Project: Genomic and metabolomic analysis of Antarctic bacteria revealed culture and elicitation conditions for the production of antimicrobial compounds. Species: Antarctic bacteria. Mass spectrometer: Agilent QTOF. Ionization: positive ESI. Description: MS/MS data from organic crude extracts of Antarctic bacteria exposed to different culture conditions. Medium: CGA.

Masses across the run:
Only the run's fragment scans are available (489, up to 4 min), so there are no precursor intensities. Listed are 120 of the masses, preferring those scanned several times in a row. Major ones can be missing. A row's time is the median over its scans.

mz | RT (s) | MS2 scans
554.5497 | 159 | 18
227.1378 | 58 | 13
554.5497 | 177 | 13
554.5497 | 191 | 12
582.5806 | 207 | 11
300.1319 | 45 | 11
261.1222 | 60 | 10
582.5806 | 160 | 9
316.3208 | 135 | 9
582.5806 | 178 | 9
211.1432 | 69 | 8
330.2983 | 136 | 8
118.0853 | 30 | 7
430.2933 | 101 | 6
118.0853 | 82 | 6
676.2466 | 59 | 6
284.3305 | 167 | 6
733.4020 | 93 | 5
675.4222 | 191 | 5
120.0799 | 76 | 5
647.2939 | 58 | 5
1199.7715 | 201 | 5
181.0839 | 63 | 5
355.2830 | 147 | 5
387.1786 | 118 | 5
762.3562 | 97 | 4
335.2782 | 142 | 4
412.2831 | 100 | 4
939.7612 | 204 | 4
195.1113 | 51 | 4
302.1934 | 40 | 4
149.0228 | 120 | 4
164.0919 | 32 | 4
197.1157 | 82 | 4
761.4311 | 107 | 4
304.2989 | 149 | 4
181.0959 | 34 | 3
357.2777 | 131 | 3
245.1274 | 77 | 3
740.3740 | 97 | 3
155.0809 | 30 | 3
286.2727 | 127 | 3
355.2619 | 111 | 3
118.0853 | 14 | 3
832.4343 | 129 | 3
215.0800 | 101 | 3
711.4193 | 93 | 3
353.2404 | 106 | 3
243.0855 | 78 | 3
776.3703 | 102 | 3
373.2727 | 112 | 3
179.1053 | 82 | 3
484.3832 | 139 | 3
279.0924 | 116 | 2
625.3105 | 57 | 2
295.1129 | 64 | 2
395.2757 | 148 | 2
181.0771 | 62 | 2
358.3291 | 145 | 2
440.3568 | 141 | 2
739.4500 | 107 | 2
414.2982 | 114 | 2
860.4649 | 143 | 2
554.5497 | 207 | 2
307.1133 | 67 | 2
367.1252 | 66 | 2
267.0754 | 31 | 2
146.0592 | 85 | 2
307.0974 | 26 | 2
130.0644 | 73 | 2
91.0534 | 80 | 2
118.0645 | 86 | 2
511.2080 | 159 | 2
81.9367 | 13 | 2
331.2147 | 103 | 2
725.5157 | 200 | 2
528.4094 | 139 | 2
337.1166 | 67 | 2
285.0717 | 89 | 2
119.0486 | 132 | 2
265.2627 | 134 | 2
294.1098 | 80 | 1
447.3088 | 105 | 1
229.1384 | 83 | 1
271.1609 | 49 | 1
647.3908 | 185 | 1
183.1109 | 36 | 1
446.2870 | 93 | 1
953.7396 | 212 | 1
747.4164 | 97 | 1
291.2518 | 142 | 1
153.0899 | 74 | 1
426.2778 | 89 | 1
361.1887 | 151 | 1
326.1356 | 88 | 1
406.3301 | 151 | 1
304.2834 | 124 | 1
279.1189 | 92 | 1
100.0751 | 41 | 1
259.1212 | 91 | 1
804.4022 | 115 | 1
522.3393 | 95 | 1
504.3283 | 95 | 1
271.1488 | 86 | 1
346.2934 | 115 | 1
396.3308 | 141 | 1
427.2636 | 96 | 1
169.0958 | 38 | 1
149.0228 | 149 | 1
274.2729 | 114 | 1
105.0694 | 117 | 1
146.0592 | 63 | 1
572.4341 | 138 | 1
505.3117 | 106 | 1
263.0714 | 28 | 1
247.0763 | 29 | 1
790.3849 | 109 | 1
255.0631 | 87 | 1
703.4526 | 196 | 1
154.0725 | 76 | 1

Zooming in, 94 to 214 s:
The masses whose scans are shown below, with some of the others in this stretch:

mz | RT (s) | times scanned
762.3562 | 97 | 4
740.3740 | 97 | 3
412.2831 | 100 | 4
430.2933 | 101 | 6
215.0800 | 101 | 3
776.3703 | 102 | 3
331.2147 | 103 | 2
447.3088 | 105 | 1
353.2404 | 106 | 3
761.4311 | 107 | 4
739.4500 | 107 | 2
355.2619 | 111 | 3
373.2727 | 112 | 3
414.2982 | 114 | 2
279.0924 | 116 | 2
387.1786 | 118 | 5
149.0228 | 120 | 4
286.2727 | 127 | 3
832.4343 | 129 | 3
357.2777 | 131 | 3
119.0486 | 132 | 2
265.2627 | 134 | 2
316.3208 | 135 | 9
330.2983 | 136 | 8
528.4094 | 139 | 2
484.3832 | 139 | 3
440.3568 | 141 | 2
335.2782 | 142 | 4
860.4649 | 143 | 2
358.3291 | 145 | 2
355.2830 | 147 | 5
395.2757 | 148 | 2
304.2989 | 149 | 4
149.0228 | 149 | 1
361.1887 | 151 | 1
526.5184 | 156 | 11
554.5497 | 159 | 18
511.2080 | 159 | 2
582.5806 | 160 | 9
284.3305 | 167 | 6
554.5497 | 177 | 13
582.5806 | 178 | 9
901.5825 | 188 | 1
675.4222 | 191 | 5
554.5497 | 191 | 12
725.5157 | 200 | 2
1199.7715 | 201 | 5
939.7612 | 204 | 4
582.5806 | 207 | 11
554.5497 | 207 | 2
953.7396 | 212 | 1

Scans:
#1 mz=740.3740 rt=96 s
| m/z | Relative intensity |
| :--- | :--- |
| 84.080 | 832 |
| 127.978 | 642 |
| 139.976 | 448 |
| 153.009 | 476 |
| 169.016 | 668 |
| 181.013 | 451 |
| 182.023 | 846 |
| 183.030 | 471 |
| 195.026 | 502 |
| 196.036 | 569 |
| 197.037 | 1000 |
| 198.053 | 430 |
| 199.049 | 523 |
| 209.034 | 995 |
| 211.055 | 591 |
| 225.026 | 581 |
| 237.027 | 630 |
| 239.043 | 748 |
By mass alone: 84.080 C5H10N+. No confident formula. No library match.

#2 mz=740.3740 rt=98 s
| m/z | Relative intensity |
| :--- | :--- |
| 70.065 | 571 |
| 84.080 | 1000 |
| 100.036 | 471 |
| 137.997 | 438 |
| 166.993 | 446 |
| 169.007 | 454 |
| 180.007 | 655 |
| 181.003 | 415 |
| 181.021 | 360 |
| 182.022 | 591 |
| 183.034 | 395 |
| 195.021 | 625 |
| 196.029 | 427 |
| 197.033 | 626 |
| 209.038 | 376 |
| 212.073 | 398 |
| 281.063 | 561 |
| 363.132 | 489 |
By mass alone: 84.080 C5H10N+, 70.065 C4H8N+. No confident formula. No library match.

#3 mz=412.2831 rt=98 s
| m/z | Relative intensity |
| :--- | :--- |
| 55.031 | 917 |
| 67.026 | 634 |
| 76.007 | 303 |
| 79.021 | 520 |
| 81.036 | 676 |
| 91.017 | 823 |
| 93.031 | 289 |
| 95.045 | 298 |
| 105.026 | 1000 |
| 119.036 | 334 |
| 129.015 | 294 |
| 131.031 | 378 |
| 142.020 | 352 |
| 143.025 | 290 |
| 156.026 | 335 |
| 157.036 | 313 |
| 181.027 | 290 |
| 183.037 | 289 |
Ion formula probably C26H38NO3+. Another ion of the same compound would help confirm this. Much of the strong signal is not assigned to this ion.

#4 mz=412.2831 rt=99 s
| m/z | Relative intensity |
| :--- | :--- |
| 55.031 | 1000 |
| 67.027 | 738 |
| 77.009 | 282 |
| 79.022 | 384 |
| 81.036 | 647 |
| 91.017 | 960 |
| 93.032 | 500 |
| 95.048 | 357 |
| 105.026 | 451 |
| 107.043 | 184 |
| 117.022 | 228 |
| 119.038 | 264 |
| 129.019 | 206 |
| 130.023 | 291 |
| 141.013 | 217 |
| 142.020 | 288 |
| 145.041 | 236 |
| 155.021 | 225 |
Ion formula probably C26H38NO3+. Another ion of the same compound would help confirm this. Much of the strong signal is not assigned to this ion.

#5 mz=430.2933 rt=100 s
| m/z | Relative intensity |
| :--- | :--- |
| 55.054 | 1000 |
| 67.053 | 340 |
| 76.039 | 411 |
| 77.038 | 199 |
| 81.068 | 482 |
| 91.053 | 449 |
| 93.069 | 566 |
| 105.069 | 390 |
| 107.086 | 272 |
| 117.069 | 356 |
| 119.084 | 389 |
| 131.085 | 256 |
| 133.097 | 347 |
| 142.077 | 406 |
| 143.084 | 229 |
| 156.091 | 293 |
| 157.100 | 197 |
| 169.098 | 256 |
Ion formula probably C26H40NO4+. (p = 0.79).
Fragment ions: m/z 55.054 C4H7+ | m/z 67.053 C5H7+ | m/z 76.039 C2H6NO2+ | m/z 77.038 C6H5+ | m/z 91.053 C7H7+ | m/z 93.069 C7H9+ | m/z 105.069 C8H9+ | m/z 107.086 C8H11+ | m/z 117.069 C9H9+ | m/z 119.084 C9H11+ | m/z 131.085 C10H11+ | m/z 143.084 C11H11+ | m/z 157.100 C12H13+

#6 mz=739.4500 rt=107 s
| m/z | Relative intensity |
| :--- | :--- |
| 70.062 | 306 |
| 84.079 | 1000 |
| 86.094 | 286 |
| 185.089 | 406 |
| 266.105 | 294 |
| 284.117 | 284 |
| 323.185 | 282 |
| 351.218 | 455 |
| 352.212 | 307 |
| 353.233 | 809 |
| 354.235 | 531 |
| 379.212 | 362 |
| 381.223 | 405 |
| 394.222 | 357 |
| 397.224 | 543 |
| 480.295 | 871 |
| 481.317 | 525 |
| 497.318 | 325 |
By mass alone: 84.079 C5H10N+. No confident formula. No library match.

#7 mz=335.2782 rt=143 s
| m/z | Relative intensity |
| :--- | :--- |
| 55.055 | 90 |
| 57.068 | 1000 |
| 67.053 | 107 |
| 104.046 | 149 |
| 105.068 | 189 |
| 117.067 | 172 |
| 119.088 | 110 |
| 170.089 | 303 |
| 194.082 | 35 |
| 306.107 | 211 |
C18H39O5+; most likely C18H38O5 as [M+H]+. No structure assigned. A better scan would help confirm this. (p = 0.92).
Fragment ions: m/z 55.055 C4H7+ | m/z 57.068 C4H9+ | m/z 67.053 C5H7+
Ranked candidates for C18H38O5 [M+H]+: 2-[2-[2-(2-decoxyethoxy)ethoxy]ethoxy]ethanol, CCCCCCCCCCOCCOCCOCCOCCO, p=42% | 2-[2-[2-[2-(3-methylnonoxy)ethoxy]ethoxy]ethoxy]ethanol, CCCCCCC(C)CCOCCOCCOCCOCCO, p=5% | something else, p=53%

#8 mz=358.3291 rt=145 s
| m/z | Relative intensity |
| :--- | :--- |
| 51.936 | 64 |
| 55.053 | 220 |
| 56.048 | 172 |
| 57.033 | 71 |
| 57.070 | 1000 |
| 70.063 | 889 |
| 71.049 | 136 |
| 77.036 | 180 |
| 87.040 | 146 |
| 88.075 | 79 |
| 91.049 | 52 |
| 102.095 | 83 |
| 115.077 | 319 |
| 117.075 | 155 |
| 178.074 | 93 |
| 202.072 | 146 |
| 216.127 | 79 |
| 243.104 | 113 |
Ion formula probably C21H44NO3+. A better scan would help confirm this.

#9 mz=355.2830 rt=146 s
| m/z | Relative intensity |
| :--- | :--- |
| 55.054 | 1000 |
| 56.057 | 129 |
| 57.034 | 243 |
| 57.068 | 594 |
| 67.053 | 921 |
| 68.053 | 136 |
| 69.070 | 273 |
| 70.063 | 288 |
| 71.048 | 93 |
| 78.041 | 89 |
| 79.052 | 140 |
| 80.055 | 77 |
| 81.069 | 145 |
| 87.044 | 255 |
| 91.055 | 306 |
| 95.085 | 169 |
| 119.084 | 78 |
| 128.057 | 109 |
By mass alone: 91.055 C7H7+, 87.044 C4H7O2+, 69.070 C5H9+, 57.068 C4H9+, 57.034 C3H5O+, 55.054 C4H7+. No confident formula. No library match.

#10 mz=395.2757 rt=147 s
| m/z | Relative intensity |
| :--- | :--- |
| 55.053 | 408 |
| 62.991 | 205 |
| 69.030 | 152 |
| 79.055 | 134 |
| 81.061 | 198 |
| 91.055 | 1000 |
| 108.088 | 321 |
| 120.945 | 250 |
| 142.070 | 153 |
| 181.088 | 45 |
Ion formula probably C23H39O5+. A better scan would help confirm this. (p = 0.78).
Fragment ions: m/z 55.053 C4H7+ | m/z 79.055 C6H7+ | m/z 91.055 C7H7+
Ranked candidates for C23H38O5 [M+H]+: Gemeprost, CCCCC(C)(C)C(O)C=CC1C(O)CC(=O)C1CCCCC=CC(=O)OC, p=26% | something else, p=74%

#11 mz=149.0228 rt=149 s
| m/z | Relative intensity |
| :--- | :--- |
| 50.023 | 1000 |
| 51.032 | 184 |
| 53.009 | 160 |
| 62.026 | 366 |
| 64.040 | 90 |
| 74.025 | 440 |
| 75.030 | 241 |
Ion formula probably C8H5O3+. Much of the strong signal is not assigned to this ion.

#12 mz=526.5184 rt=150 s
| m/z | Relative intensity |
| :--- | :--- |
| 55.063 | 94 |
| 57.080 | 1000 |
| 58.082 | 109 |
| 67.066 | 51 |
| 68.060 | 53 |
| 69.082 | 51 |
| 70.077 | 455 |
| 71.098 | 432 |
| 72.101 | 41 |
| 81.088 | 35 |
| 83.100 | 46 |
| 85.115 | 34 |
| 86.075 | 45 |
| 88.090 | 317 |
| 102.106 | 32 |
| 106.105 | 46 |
Ion formula C33H68NO3+; adduct and structure open. A better scan would help confirm this. Much of the strong signal is not assigned to this ion.

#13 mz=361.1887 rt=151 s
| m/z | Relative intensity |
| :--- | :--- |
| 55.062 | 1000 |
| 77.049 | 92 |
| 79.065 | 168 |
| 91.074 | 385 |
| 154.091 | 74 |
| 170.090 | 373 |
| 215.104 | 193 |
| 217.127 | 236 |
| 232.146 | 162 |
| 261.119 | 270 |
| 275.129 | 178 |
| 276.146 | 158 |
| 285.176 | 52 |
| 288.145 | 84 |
Ion formula probably C21H26N2NaO2+. Another ion of the same compound would help confirm this. Much of the strong signal is not assigned to this ion.

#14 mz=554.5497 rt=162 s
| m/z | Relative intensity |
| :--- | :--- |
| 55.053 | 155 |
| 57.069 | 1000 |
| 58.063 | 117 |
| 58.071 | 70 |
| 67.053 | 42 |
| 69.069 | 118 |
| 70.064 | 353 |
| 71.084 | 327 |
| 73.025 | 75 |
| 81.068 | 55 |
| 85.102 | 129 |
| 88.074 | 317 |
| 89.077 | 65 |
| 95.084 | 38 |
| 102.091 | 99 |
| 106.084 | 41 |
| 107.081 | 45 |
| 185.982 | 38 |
Ion formula probably C35H72NO3+. (p = 0.88).
Fragment ions: m/z 55.053 C4H7+ | m/z 57.069 C4H9+ | m/z 67.053 C5H7+ | m/z 69.069 C5H9+ | m/z 71.084 C5H11+ | m/z 81.068 C6H9+ | m/z 85.102 C6H13+

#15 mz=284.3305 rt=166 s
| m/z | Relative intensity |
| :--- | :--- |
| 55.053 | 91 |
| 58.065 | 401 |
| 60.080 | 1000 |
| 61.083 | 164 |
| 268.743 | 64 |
[M]+ of C19H42N; probably cetrimonium, CCCCCCCCCCCCCCCC[N+](C)(C)C or a near isomer. (p = 0.89). Likely class: Organonitrogen compounds.
Fragment ions: m/z 55.053 C4H7+ | m/z 58.065 C3H8N+ | m/z 60.080 C3H10N+

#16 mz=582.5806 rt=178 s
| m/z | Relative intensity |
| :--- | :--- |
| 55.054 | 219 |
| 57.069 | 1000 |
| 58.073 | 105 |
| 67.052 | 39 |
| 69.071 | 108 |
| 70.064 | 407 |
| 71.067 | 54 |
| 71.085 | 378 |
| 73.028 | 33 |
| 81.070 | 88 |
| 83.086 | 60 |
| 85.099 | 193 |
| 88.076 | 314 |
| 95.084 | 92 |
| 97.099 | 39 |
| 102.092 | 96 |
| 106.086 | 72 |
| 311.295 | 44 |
Ranked ion formulas (unconfirmed): C37H76NO3+, score 0.80. If right, neutral C37H75NO3, [M+H]+. Under C37H76NO3+: fragment formulas: 311.295 C20H39O2+, 106.086 C4H12NO2+, 102.092 C5H12NO+, 95.084 C7H11+, 88.076 C4H10NO+, 83.086 C6H11+, 81.070 C6H9+, 71.085 C5H11+, 70.064 C4H8N+, 69.071 C5H9+, 57.069 C4H9+, 55.054 C4H7+. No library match.

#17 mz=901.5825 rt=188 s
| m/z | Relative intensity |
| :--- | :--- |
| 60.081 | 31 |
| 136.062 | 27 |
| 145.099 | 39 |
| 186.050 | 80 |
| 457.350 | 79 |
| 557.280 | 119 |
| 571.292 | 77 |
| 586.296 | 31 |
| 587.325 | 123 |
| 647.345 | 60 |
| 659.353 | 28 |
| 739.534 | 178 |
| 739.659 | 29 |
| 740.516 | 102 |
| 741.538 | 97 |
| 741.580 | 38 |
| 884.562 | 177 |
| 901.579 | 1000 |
Neutral losses: NH3 to 884.562, C6H10O5 to 739.534. By mass alone: 60.081 C3H10N+. No confident formula. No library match.

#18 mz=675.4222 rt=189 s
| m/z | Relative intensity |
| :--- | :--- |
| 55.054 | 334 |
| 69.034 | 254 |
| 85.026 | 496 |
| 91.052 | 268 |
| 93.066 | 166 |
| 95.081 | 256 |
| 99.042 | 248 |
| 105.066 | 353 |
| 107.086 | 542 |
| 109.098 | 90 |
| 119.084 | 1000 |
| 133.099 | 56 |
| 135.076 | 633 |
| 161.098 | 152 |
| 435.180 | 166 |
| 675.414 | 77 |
By mass alone: 107.086 C8H11+, 55.054 C4H7+. Ranked ion formulas (unconfirmed): C40H60NaO7+, score 0.14. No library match.

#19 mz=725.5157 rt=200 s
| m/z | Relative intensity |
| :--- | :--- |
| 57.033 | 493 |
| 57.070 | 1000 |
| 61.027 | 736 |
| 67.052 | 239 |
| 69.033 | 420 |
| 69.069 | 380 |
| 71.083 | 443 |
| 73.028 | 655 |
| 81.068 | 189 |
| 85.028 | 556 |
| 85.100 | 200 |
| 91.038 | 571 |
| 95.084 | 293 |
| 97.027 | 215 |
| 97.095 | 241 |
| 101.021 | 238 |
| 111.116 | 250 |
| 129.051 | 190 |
By mass alone: 111.116 C8H15+, 91.038 C3H7O3+, 85.100 C6H13+, 73.028 C3H5O2+, 69.069 C5H9+, 61.027 C2H5O2+, 57.070 C4H9+, 57.033 C3H5O+. Ranked ion formulas (unconfirmed): C41H73O10+, score 0.35; C39H74NaO10+, score 0.14. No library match.

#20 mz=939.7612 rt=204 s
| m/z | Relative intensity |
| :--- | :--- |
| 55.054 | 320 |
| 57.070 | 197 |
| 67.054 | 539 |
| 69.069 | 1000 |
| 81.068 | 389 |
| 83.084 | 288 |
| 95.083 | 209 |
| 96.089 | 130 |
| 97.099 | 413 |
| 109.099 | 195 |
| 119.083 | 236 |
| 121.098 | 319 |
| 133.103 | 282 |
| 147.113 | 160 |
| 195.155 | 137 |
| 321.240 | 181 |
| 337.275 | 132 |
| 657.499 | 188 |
C57H104NaO8+; most likely C57H104O8 as [M+Na]+. No structure assigned. A better scan would help confirm this. (p = 0.76).
Fragment ions: m/z 55.054 C4H7+ | m/z 57.070 C4H9+ | m/z 67.054 C5H7+ | m/z 69.069 C5H9+ | m/z 83.084 C6H11+ | m/z 97.099 C7H13+ | m/z 337.275 C21H37O3+ | m/z 657.499 C39H70NaO6+

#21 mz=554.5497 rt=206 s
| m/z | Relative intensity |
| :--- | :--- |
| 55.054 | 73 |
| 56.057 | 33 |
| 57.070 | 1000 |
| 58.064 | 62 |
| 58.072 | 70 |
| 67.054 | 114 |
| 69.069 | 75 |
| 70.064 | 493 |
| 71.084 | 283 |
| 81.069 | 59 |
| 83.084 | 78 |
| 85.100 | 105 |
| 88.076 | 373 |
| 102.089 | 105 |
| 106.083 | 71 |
Ion formula probably C35H72NO3+. (p = 0.88).
Fragment ions: m/z 55.054 C4H7+ | m/z 57.070 C4H9+ | m/z 67.054 C5H7+ | m/z 69.069 C5H9+ | m/z 71.084 C5H11+ | m/z 81.069 C6H9+ | m/z 83.084 C6H11+ | m/z 85.100 C6H13+

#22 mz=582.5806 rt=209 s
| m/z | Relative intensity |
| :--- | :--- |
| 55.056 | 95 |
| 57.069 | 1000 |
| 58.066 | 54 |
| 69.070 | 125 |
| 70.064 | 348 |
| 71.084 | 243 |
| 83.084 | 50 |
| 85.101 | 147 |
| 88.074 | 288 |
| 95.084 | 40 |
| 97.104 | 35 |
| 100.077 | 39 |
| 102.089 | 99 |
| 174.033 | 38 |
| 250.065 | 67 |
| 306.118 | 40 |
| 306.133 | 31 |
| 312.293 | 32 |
Ranked ion formulas (unconfirmed): C37H76NO3+, score 0.80. If right, neutral C37H75NO3, [M+H]+. Under C37H76NO3+: assigned product ions: 102.089 C5H12NO+, 95.084 C7H11+, 88.074 C4H10NO+, 85.101 C6H13+, 83.084 C6H11+, 71.084 C5H11+, 70.064 C4H8N+, 69.070 C5H9+, 58.066 C3H8N+, 57.069 C4H9+, 55.056 C4H7+. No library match.

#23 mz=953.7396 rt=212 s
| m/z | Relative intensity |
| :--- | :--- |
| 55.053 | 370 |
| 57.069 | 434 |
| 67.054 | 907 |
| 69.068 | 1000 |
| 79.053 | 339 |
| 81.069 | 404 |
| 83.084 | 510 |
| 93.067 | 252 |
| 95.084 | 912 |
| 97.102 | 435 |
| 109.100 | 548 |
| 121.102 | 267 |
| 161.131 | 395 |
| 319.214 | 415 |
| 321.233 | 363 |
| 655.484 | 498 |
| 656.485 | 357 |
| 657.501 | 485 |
By mass alone: 121.102 C9H13+, 97.102 C7H13+, 69.068 C5H9+, 57.069 C4H9+, 55.053 C4H7+. No confident formula. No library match.

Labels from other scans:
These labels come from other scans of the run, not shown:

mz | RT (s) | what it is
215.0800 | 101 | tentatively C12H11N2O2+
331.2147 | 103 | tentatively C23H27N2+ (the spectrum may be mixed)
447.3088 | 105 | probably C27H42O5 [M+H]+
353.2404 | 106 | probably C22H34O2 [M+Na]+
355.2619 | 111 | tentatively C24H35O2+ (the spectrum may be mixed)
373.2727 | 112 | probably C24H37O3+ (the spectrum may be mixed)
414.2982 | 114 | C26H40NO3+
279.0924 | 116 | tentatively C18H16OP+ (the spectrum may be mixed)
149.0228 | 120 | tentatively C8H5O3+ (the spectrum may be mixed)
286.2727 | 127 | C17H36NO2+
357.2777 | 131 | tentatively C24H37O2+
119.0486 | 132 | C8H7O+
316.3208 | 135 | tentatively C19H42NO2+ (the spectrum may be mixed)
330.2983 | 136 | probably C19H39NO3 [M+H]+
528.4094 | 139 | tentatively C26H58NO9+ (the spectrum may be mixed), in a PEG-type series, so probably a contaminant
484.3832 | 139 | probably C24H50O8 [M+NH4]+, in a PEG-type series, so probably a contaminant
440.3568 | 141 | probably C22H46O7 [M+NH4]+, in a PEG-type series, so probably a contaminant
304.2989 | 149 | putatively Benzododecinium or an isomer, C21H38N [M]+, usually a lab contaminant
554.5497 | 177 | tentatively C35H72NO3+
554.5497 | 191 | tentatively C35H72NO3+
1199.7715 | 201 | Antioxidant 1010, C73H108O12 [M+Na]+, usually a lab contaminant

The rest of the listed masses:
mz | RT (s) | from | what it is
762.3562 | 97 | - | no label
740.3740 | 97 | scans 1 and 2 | no label
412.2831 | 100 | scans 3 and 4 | tentatively C26H38NO3+ (the spectrum may be mixed)
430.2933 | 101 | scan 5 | tentatively C26H40NO4+
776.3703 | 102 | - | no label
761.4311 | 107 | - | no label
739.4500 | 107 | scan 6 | no label
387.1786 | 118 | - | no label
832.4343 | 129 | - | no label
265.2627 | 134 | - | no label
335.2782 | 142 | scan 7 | probably C18H38O5 [M+H]+
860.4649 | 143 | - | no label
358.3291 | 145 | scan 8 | tentatively C21H44NO3+
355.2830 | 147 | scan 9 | no label
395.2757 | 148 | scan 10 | tentatively C23H39O5+
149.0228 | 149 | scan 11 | tentatively C8H5O3+ (the spectrum may be mixed)
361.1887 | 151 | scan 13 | tentatively C21H26N2NaO2+ (the spectrum may be mixed)
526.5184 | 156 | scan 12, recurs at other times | probably C33H68NO3+ (the spectrum may be mixed) (perhaps background, or a peak's tail)
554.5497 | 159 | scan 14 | tentatively C35H72NO3+
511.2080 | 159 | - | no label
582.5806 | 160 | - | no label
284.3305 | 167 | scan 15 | likely cetrimonium or an isomer, C19H42N [M]+, usually a lab contaminant
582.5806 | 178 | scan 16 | no label
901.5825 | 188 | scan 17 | no label
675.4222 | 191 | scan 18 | no label
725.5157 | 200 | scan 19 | no label
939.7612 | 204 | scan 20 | probably C57H104O8 [M+Na]+
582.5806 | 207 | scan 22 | no label
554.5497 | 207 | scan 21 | tentatively C35H72NO3+
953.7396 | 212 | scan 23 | no label